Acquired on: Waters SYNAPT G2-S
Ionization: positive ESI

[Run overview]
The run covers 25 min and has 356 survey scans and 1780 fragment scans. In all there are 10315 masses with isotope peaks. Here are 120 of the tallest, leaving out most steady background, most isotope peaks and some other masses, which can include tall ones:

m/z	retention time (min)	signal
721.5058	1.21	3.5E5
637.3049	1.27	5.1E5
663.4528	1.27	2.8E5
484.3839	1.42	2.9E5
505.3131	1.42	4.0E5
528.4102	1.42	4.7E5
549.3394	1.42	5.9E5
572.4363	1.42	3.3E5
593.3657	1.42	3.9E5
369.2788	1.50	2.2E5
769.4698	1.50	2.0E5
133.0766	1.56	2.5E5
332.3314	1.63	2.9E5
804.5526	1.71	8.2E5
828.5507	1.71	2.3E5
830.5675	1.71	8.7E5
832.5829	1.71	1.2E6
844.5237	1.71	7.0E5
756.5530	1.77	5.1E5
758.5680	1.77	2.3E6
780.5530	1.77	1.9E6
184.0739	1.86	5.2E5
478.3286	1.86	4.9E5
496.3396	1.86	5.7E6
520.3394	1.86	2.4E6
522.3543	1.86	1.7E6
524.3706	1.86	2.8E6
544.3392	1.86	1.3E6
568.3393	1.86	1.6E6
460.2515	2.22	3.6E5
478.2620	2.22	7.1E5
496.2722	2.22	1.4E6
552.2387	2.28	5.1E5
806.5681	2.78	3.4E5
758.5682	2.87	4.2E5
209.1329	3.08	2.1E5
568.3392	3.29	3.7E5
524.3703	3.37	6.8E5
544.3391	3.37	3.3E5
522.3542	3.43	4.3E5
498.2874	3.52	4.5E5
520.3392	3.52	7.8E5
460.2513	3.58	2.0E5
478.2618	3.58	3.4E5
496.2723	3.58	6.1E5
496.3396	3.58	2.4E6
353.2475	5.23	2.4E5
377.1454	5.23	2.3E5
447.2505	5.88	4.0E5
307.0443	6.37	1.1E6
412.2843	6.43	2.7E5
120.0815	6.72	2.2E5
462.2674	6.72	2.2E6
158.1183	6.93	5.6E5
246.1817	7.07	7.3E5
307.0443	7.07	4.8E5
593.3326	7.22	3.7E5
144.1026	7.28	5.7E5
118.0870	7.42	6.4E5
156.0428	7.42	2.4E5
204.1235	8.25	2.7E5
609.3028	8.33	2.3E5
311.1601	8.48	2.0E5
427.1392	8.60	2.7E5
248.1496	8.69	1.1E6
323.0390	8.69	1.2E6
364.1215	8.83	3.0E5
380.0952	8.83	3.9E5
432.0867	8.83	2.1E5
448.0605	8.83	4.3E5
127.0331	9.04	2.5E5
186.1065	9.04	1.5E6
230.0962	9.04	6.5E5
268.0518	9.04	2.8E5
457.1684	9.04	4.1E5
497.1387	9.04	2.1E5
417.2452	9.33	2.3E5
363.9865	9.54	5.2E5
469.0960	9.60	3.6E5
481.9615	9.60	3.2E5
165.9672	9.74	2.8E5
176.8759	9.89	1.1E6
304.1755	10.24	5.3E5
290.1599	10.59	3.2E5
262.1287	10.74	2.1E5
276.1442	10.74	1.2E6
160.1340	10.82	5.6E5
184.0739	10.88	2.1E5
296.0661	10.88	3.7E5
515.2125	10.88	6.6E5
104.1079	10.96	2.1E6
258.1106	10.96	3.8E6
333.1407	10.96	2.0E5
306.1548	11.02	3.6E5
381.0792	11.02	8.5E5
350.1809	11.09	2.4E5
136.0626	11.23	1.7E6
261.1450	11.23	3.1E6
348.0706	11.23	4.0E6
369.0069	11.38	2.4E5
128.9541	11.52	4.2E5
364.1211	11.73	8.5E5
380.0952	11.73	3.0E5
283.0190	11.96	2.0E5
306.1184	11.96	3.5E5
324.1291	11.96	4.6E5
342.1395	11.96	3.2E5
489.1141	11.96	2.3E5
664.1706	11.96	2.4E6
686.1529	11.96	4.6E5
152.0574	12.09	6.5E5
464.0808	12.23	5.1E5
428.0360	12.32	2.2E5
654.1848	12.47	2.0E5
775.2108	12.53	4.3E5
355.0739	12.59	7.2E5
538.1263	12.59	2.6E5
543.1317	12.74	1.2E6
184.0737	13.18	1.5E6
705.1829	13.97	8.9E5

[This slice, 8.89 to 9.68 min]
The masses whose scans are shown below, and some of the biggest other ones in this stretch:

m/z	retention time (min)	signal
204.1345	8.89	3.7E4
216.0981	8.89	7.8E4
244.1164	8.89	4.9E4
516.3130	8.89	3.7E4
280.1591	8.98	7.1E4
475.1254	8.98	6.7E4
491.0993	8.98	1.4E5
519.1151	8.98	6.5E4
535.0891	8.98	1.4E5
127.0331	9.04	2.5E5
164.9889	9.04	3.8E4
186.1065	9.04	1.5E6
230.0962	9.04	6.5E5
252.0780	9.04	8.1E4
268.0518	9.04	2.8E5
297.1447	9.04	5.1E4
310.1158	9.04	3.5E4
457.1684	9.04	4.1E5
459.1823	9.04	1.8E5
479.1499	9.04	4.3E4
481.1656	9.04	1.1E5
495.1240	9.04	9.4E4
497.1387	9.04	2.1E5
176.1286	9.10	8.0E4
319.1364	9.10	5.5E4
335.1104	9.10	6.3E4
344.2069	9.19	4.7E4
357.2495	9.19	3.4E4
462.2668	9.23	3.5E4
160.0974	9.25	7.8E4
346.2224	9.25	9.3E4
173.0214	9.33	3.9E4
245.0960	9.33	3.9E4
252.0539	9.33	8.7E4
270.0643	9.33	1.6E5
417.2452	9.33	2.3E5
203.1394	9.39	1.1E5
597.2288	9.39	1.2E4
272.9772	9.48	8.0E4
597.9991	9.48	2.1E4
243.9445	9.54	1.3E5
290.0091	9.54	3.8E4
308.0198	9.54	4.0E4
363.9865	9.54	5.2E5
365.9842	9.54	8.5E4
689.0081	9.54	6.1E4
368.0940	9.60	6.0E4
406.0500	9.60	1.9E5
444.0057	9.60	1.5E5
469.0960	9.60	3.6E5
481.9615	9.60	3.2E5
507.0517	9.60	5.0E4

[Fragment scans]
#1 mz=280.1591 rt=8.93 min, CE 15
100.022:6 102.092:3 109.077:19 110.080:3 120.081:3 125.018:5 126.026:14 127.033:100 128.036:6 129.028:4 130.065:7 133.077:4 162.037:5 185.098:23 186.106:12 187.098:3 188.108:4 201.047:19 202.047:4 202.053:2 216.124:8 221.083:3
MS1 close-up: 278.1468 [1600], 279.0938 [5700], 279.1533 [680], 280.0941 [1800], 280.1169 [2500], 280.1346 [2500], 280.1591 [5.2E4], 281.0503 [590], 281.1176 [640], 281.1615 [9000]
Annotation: Fragments with one fitting formula: 130.065 C9H8N+, 109.077 C6H9N2+. Candidate ion formulas, none certain: C13H22N5S+, score 0.20.

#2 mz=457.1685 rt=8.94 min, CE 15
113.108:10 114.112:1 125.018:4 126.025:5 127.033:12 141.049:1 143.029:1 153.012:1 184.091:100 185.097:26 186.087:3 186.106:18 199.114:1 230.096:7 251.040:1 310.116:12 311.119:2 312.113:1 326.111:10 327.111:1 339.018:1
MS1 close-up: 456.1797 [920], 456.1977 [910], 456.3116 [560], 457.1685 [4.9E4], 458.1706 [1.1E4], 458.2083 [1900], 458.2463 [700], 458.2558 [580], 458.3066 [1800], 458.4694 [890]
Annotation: Fragments with one fitting formula: 113.108 C6H13N2+. Candidate ion formulas, none certain: C18H29N6O4S2+, score 0.17.

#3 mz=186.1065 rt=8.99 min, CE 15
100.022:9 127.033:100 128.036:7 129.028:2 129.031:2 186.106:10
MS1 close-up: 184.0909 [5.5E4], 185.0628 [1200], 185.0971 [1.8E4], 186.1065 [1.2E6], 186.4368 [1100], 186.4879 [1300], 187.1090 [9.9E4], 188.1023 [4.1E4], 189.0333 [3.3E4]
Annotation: Best ion formula, uncertain: C8H16N3S+. Confidence 0.81.
Annotated peaks:
- 100.022 C4H6NS+ loss of C4H10N2
- 127.033 C5H7N2S+ loss of C3H9N
- 186.106 C8H16N3S+ (precursor)

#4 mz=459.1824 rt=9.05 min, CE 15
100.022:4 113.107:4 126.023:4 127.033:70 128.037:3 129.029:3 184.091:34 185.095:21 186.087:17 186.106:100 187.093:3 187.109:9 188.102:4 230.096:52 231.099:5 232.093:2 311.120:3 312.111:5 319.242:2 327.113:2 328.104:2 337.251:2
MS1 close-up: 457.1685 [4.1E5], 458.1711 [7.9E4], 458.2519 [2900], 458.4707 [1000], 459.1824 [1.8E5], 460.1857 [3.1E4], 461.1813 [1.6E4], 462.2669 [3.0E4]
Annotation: Best ion formula, uncertain: C18H31N6O4S2+. Confidence 0.57.
Annotated peaks:
- 127.033 C5H7N2S+
- 184.091 C8H14N3S+
- 185.095 C11H11N3+•
- 186.106 C8H16N3S+
- 230.096 C9H16N3O2S+

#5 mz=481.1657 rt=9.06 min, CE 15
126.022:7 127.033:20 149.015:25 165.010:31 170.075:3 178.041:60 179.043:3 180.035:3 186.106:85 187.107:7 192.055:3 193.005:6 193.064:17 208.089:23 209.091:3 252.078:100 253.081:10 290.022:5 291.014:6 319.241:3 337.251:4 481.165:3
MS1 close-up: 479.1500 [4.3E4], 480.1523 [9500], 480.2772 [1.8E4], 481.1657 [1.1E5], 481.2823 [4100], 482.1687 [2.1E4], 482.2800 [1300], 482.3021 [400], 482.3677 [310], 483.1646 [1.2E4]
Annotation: Elutes with scan 4, and together they fit one molecule, C18H30N6O4S2, as [M+H]+ there and [M+Na]+ here. Going by this scan only: [2M+Na]+ of C9H15N3O2S; best candidate, uncertain: Ergothioneine, C[N+](C)(C)C(Cc1cnc([S-])[nH]1)C(=O)O. Confidence 0.69. Class: Carboxylic acids and derivatives. This ion alone may not settle the call.
Annotated peaks:
- 126.022 C2H8NO3S+
- 127.033 C5H7N2S+
- 149.015 C5H6N2NaS+
- 165.010 C5H6N2NaOS+
- 186.106 C8H16N3S+
- 193.005 C6H6N2NaO2S+
- 193.064 C6H13N2O3S+
- 290.022 C10H9N3NaO4S+ loss of C8H21N3S
- 291.014 C12H12NaO3S2+ loss of C6H18N6O
- 481.165 C18H30N6NaO4S2+ (precursor)

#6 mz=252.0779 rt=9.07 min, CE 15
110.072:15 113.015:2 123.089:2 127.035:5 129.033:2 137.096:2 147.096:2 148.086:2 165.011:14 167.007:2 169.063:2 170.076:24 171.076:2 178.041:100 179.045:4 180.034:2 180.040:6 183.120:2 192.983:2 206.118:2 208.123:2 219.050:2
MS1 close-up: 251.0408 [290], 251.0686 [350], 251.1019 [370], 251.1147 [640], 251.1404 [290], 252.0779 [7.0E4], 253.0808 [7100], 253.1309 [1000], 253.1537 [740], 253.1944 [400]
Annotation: Elutes with scan 5, and the two masses fit one molecule, C9H15N3O2S, as [2M+Na]+ there and [M+Na]+ here. [M+Na]+ of C9H15N3O2S; best candidate, uncertain: Ergothioneine, C[N+](C)(C)C(Cc1cnc([S-])[nH]1)C(=O)O. Confidence 0.69. Class: Carboxylic acids and derivatives. This ion alone may not settle the call.
Annotated peaks:
- 110.072 C5H8N3+ loss of C4H7NaO2S
- 165.011 C5H6N2NaOS+ loss of C4H9NO
- 170.076 C7H12N3S+ loss of C2H3NaO2
- 178.041 C6H9N3NaS+ loss of C3H6O2

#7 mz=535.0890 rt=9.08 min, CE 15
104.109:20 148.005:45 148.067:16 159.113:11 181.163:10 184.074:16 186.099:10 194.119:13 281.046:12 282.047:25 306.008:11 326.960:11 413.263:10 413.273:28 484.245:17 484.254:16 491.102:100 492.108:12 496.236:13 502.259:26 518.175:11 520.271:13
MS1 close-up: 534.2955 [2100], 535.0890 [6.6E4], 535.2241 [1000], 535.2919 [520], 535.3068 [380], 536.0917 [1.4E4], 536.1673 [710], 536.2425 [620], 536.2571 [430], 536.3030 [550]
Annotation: Mass differences fit CO2 to 491.102. Fragments with one fitting formula: 159.113 C7H15N2O2+.

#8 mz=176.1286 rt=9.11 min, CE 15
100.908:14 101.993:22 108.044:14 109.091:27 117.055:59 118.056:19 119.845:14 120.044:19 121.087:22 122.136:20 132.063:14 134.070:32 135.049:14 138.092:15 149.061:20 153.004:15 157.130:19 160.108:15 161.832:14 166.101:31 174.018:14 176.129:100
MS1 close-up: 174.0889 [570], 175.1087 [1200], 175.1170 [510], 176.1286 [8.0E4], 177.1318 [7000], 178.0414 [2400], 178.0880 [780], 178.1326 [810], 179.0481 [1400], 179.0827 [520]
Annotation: Best ion formula, uncertain: C8H18NO3+. A better scan would help confirm this. Some main peaks are unassigned, so the spectrum may be mixed.

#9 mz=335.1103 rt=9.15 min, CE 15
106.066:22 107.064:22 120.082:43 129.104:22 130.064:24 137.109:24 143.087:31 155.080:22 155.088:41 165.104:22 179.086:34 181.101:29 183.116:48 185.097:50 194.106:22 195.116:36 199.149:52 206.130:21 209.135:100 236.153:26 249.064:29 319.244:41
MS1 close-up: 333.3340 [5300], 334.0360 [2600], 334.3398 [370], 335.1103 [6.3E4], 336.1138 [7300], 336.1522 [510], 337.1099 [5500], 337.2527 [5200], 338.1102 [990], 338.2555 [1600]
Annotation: Fragments with one fitting formula: 120.082 C8H10N+.

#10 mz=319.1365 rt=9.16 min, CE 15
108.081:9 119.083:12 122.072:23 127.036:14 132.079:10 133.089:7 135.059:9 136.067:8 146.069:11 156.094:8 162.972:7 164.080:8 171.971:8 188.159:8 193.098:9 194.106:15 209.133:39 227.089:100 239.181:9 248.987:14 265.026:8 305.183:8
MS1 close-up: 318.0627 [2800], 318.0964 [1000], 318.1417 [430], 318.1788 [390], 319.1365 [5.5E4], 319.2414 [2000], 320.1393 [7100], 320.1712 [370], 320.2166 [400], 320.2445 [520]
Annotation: Fragments with one fitting formula: 108.081 C7H10N+.

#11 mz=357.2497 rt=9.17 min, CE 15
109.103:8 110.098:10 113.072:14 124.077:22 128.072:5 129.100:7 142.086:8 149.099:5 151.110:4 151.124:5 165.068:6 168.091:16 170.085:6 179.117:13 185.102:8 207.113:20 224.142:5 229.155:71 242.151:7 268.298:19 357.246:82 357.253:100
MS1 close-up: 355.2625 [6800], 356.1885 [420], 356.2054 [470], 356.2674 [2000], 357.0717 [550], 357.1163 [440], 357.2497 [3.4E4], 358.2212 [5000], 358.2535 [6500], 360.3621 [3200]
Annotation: Fragments with one fitting formula: 151.124 C9H15N2+, 128.072 C6H10NO2+, 113.072 C5H9N2O+.

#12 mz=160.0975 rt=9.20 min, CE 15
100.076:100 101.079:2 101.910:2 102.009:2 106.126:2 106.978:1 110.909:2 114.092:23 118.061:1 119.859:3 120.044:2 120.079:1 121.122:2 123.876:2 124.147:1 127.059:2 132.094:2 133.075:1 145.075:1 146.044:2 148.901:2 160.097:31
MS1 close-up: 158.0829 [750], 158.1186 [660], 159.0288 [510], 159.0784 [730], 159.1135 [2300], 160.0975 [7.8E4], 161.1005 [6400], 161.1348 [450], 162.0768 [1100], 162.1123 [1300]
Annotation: Likely formula C7H13NO3 ([M+H]+, ion C7H14NO3+). A better scan would help confirm this. Confidence 0.89.
Annotated peaks:
- 100.076 C5H10NO+ loss of C2H4O2
- 114.092 C6H12NO+ loss of CH2O2
- 160.097 C7H14NO3+ (precursor)
Candidates for C7H13NO3 [M+H]+, with the chance of each:
- C2:0 N-Acyl 5-aminovaleric acid, CC(=O)NCCCCC(=O)O, p=0.10
- not listed, p=0.90

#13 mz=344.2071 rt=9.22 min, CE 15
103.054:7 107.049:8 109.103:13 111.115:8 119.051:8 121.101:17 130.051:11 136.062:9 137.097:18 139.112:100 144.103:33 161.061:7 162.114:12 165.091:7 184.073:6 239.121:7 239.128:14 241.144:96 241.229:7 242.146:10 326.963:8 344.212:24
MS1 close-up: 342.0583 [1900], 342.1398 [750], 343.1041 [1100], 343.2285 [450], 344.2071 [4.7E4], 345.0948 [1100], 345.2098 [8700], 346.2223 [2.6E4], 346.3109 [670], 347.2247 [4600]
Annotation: Candidate ion formulas, none certain: C17H30NO6+, score 0.73. If C17H30NO6+: assigned product ions: 241.144 C13H21O4+, 239.128 C13H19O4+, 165.091 C10H13O2+, 162.114 C7H16NO3+, 161.061 C10H9O2+, 139.112 C9H15O+, 137.097 C9H13O+, 121.101 C9H13+, 119.051 C8H7O+, 107.049 C7H7O+, 103.054 C8H7+.

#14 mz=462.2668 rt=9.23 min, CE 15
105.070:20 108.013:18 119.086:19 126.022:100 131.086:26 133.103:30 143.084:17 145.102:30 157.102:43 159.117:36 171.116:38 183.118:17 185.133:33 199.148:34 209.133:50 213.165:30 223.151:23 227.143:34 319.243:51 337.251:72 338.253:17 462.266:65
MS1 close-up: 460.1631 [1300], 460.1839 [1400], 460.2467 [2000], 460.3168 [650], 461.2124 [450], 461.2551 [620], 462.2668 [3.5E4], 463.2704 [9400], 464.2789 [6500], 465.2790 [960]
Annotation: Fragments with one fitting formula: 157.102 C12H13+, 145.102 C11H13+, 131.086 C10H11+, 119.086 C9H11+, 105.070 C8H9+.

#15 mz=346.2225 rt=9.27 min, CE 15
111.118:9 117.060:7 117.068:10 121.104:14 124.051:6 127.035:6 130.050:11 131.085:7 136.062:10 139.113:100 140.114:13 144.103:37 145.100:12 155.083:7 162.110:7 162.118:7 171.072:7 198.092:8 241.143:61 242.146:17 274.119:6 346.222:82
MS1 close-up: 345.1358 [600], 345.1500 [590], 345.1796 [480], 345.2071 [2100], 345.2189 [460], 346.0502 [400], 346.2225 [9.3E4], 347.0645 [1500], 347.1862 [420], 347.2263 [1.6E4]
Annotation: Best ion formula, uncertain: C17H32NO6+. The call may need more than this one scan. Confidence 0.82.
Annotated peaks:
- 111.118 C8H15+
- 130.050 C5H8NO3+
- 131.085 C10H11+
- 139.113 C9H15O+
- 144.103 C7H14NO2+
- 346.222 C17H32NO6+ (precursor)

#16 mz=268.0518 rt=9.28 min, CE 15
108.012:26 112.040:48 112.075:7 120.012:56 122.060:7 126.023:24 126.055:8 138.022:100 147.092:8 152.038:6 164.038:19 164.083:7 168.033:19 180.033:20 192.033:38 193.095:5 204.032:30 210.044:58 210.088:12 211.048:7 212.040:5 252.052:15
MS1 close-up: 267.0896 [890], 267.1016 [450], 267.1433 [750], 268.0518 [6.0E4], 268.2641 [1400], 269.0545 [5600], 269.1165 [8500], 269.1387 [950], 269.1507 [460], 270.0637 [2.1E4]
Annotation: This mass peaks at the same time as that of scan 5, and the two masses fit one molecule, C9H15N3O2S, as [2M+Na]+ there and [M+K]+ here. So this ion is probably C9H15KN3O2S+.

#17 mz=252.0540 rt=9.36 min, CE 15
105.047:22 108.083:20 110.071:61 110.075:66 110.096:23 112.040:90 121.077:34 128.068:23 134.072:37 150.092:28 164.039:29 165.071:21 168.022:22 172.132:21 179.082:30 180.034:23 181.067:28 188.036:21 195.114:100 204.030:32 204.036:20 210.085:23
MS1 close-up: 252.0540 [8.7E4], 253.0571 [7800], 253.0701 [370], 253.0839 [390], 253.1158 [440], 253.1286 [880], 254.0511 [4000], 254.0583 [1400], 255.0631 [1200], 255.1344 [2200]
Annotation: Ion formula C8H14NO6S+; adduct and structure open. This ion alone may not settle the call. Some main peaks are unassigned, so the spectrum may be mixed.

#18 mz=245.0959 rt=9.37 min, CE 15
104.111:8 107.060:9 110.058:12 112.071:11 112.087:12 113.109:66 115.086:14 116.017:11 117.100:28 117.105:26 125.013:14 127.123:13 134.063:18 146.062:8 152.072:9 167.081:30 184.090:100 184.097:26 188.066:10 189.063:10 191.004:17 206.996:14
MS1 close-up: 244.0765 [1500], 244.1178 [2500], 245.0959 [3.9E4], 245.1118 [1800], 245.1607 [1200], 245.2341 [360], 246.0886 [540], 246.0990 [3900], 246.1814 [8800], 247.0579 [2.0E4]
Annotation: Fragments with one fitting formula: 107.060 C6H7N2+.

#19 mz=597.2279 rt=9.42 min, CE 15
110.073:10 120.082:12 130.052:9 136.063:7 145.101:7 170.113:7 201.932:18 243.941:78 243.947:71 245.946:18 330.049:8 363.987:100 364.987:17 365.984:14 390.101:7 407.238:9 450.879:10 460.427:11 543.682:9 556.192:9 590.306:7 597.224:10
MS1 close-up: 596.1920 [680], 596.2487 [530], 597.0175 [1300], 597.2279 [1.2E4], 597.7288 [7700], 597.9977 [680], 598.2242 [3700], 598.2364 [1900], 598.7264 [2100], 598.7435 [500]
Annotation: Fragments with one fitting formula: 120.082 C8H10N+. The spectrum may be mixed.

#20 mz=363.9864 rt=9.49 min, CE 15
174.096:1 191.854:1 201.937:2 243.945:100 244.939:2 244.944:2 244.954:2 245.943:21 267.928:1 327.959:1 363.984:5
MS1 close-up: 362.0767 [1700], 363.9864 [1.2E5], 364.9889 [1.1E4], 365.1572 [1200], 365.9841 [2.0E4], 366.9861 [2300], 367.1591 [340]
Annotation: Likely inorganic or metal-containing ion. Confidence 0.80.

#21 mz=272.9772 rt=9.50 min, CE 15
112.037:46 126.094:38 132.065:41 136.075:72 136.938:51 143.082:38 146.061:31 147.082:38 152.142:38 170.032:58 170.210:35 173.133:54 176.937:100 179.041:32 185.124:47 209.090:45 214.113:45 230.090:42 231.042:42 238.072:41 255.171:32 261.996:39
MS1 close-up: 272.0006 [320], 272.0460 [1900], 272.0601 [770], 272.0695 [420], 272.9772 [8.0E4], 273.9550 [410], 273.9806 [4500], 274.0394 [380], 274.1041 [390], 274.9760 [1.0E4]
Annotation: Unassigned.

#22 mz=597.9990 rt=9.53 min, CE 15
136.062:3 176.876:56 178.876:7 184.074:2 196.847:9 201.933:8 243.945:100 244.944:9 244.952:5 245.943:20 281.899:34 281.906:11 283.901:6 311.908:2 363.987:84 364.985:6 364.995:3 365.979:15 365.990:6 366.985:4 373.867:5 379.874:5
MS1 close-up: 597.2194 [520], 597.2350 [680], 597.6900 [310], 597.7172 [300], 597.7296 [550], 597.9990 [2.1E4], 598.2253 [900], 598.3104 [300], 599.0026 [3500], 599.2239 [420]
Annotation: Likely inorganic or metal-containing ion. Confidence 0.80.

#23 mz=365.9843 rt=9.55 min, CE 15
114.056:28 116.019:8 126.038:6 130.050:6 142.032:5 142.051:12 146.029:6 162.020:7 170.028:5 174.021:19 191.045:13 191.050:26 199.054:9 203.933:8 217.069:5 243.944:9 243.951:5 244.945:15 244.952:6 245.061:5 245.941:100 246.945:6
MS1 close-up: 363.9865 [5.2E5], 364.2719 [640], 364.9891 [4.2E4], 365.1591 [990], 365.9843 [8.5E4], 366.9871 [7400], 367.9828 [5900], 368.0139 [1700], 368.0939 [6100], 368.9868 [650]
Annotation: Fragments with one fitting formula: 142.051 C6H8NO3+, 130.050 C5H8NO3+, 114.056 C5H8NO2+.

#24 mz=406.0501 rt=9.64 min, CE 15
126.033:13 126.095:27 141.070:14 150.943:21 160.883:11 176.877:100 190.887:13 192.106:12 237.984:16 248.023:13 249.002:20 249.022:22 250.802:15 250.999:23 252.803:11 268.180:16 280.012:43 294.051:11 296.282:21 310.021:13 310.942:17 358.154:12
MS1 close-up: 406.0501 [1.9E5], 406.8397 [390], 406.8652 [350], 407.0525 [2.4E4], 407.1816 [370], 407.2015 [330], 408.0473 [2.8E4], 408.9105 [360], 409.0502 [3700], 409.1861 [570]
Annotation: Fragments with one fitting formula: 141.070 C11H9+.

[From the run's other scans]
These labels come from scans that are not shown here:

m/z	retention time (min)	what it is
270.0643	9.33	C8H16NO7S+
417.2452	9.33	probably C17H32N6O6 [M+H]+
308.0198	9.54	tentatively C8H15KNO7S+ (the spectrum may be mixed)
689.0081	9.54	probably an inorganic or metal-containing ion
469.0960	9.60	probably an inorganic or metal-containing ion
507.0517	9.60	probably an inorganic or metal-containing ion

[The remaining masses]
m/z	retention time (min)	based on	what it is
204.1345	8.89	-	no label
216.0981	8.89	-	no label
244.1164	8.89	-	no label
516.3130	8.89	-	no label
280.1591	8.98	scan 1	no label
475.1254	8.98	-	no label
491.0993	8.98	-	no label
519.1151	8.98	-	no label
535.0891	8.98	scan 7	no label
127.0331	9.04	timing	probably an in-source fragment of the molecule that gives 186.1065 (tentatively C8H16N3S+)
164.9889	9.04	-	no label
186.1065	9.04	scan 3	tentatively C8H16N3S+
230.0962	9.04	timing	probably [M+H]+ of the molecule that gives 252.0780 (tentatively Ergothioneine)
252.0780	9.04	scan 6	tentatively Ergothioneine, C9H15N3O2S [M+Na]+
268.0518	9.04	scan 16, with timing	probably [M+K]+ of the molecule that gives 252.0780 (tentatively Ergothioneine)
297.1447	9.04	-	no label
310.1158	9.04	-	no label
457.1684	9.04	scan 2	no label
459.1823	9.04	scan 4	tentatively C18H31N6O4S2+, which with 497.1387 fits [M+H]+ of C18H30N6O4S2
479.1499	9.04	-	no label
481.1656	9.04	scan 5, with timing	probably [2M+Na]+ of the molecule that gives 252.0780 (tentatively Ergothioneine)
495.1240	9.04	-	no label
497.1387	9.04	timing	probably [M+K]+ of the molecule that gives 459.1823 (tentatively C18H30N6O4S2)
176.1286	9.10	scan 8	tentatively C8H18NO3+ (the spectrum may be mixed)
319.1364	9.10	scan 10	no label
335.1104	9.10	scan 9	no label
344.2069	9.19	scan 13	no label
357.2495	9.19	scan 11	no label
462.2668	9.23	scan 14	no label
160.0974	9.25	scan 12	probably C7H13NO3 [M+H]+
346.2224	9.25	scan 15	tentatively C17H32NO6+
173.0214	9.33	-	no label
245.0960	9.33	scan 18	no label
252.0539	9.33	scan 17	probably C8H14NO6S+ (the spectrum may be mixed)
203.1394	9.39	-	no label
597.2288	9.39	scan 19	no label
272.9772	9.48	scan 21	no label
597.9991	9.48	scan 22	probably an inorganic or metal-containing ion
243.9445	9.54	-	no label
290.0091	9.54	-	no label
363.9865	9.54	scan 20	probably an inorganic or metal-containing ion
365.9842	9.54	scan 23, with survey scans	probably an isotope peak of 363.9865
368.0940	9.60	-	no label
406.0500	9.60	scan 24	no label
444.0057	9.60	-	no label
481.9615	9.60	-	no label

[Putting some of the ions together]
- At 9.04 min, 4 masses probably come from one molecule, tentatively Ergothioneine (C9H15N3O2S): 252.0780 [M+Na]+, 230.0962 [M+H]+, 268.0518 [M+K]+ and 481.1656 [2M+Na]+.
- At 9.04 min, 2 masses probably come from one molecule, C18H30N6O4S2: 459.1823 [M+H]+ and 497.1387 [M+K]+.